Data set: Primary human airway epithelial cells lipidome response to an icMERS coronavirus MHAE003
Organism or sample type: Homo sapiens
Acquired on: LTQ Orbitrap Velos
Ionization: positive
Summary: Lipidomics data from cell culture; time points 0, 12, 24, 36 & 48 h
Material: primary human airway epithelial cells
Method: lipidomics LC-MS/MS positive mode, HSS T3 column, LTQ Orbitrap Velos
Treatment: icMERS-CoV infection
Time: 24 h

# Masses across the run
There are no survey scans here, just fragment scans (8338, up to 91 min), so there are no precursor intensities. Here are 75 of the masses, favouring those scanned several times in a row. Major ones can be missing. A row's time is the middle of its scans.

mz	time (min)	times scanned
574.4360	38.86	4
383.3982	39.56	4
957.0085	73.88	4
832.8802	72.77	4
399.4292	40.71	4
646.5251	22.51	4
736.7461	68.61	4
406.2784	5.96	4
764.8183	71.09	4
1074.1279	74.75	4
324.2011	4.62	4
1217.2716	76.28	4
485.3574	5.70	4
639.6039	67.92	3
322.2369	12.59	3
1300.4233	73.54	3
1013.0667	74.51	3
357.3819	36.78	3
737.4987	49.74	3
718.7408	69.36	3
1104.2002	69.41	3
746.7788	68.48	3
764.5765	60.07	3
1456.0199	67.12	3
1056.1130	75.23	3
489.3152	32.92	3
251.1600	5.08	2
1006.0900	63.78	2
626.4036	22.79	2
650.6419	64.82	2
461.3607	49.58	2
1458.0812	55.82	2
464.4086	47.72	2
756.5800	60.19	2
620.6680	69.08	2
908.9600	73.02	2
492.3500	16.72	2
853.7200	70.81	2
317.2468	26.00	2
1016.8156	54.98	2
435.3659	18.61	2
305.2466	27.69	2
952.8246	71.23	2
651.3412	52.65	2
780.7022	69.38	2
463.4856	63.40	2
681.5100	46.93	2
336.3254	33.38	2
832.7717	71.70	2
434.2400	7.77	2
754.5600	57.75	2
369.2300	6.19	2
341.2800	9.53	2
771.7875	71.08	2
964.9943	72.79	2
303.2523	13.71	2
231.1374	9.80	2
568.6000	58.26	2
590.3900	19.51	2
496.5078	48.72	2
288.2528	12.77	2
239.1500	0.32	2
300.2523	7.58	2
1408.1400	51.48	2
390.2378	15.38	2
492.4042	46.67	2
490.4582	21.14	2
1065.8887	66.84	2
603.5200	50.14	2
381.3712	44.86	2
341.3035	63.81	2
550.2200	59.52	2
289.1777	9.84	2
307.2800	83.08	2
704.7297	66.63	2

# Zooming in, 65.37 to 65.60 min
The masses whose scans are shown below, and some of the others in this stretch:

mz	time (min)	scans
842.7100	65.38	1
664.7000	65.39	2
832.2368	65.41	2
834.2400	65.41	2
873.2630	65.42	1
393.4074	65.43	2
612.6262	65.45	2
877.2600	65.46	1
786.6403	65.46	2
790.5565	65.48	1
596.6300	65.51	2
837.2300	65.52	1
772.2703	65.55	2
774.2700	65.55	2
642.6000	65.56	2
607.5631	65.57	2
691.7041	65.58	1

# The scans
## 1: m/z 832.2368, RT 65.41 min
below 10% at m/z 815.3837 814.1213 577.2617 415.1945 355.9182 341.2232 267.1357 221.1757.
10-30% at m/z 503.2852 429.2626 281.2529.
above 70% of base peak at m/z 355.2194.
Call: Reads as siloxane background ion. This scan alone may not settle the call. Confidence 0.93.

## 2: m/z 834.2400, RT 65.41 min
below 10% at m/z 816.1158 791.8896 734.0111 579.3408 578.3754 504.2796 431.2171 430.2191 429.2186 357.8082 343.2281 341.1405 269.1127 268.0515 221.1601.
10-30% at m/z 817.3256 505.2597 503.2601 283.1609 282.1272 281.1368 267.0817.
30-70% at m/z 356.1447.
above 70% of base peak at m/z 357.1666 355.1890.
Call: Reads as siloxane background ion. This scan alone may not settle the call. Confidence 0.93.

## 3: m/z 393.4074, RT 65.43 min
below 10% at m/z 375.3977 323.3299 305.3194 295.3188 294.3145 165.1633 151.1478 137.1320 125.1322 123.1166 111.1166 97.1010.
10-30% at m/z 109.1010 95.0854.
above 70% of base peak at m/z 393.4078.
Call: C27H53O+; most likely C27H52O as [M+H]+. No structure assigned. Confidence 0.86.
Fragment ions:
95.0854: C7H11+
97.1010: C7H13+
109.1010: C8H13+
111.1166: C8H15+
123.1166: C9H15+
125.1322: C9H17+
137.1320: C10H17+
151.1478: C11H19+
165.1633: C12H21+
305.3194: C22H41+
323.3299: C22H43O+
375.3977: C27H51+
393.4078: C27H53O+ (precursor)
Chance of each structure for C27H52O [M+H]+:
heptacos-18-en-2-one, CCCCCCCCC=CCCCCCCCCCCCCCCCC(C)=O (0.09)
CCCCCCCCC=CCCCCCCCCCCCC(=O)CCCCC (in silico) (0.04)
heptacos-18-en-10-one, CCCCCCCCC=CCCCCCCCC(=O)CCCCCCCCC (0.03)
CCCCCCCCC=CCCCCCCCCCCCCCC(=O)CCC (in silico) (0.03)
not listed (0.81)

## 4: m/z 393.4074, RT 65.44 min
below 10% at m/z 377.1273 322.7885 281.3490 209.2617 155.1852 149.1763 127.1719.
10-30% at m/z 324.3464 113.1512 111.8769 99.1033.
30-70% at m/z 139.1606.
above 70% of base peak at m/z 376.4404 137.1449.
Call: The ion is C27H53O+. This scan alone may not settle the call. Much of the strong signal is not assigned to this ion.

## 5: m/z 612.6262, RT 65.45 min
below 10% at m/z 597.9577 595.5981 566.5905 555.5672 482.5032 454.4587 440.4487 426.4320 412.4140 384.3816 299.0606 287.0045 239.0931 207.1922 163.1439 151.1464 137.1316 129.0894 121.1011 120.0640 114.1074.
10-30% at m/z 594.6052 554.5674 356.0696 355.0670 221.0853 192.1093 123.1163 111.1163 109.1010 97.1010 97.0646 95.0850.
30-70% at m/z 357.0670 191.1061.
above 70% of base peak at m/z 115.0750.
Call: Low-mass fragments fit 137.1316 C10H17+, 123.1163 C9H15+, 121.1011 C9H13+, 111.1163 C8H15+, 109.1010 C8H13+, 97.1010 C7H13+, 95.0850 C7H11+.

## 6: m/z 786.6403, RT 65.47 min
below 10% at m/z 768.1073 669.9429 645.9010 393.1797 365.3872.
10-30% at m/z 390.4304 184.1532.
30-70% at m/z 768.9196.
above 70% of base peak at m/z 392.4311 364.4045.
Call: The ion is C45H89NO7P+. This scan alone may not settle the call. Much of the strong signal is not assigned to this ion.

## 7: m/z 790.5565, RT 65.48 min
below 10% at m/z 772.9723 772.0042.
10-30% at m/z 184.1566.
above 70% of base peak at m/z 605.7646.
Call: Best ion formula, uncertain: C42H81NO10P+. This scan alone may not settle the call. Much of the strong signal is not assigned to this ion.

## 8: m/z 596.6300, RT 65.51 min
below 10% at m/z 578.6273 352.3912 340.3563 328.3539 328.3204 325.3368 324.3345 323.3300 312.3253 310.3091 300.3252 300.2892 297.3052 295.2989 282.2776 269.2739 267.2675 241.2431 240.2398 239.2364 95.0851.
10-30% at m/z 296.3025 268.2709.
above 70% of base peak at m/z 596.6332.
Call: Reads as inorganic or metal-containing ion. This scan alone may not settle the call. Confidence 0.78.

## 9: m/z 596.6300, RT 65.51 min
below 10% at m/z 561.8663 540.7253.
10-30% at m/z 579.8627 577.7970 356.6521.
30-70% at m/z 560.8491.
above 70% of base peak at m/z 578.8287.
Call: Reads as inorganic or metal-containing ion. This scan alone may not settle the call. Confidence 0.78.

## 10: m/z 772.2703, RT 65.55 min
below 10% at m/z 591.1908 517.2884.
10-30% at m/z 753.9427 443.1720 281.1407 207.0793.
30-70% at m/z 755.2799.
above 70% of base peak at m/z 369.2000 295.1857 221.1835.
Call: Reads as siloxane background ion. This scan alone may not settle the call. Confidence 0.93.

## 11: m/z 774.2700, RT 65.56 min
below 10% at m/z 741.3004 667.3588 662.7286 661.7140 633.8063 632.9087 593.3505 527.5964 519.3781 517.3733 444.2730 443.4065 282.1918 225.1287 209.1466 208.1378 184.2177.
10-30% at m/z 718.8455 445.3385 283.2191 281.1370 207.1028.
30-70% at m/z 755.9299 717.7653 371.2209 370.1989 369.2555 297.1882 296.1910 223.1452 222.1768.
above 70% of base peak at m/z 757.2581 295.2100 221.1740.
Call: Reads as siloxane background ion. This scan alone may not settle the call. Confidence 0.93.

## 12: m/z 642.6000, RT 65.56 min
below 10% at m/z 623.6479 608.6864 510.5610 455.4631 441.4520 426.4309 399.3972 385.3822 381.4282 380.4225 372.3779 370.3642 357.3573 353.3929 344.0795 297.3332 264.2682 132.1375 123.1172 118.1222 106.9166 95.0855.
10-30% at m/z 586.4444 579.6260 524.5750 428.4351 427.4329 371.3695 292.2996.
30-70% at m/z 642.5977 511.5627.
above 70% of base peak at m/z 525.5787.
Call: Best ion formula, uncertain: C39H80NO5+.

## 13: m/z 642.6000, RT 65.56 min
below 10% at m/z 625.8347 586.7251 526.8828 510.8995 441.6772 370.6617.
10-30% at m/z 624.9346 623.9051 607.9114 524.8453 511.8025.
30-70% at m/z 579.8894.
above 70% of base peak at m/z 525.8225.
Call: Best ion formula, uncertain: C39H80NO5+. Much of the strong signal is not assigned to this ion.

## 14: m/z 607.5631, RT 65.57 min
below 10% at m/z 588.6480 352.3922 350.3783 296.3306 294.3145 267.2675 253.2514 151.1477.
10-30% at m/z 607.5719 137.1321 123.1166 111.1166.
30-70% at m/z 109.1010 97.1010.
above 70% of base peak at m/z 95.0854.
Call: The ion is C39H75O4+. Confidence 1.00. Class: Glycerolipids.
Fragment ions:
95.0854: C7H11+
97.1010: C7H13+
109.1010: C8H13+
111.1166: C8H15+
123.1166: C9H15+
137.1321: C10H17+
151.1477: C11H19+
267.2675: C18H35O+

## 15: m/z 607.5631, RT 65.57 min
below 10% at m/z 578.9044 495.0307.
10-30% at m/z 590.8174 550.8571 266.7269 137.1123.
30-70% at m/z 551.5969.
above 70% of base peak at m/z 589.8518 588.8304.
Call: The ion is C39H75O4+. This scan alone may not settle the call.

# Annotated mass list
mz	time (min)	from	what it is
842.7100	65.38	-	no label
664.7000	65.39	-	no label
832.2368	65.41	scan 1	probably a siloxane background ion
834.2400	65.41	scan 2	probably a siloxane background ion
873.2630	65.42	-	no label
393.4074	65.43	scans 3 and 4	probably C27H52O [M+H]+
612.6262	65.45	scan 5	no label
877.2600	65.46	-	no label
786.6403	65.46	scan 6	probably C45H89NO7P+ (the spectrum may be mixed)
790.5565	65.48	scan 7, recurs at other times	tentatively C42H81NO10P+ (the spectrum may be mixed) (perhaps background, or a peak's tail)
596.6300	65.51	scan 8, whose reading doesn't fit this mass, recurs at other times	no label (perhaps background, or a peak's tail)
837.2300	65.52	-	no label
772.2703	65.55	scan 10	probably a siloxane background ion
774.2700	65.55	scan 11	probably a siloxane background ion
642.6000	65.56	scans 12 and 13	tentatively C39H80NO5+
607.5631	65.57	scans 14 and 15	C39H75O4+
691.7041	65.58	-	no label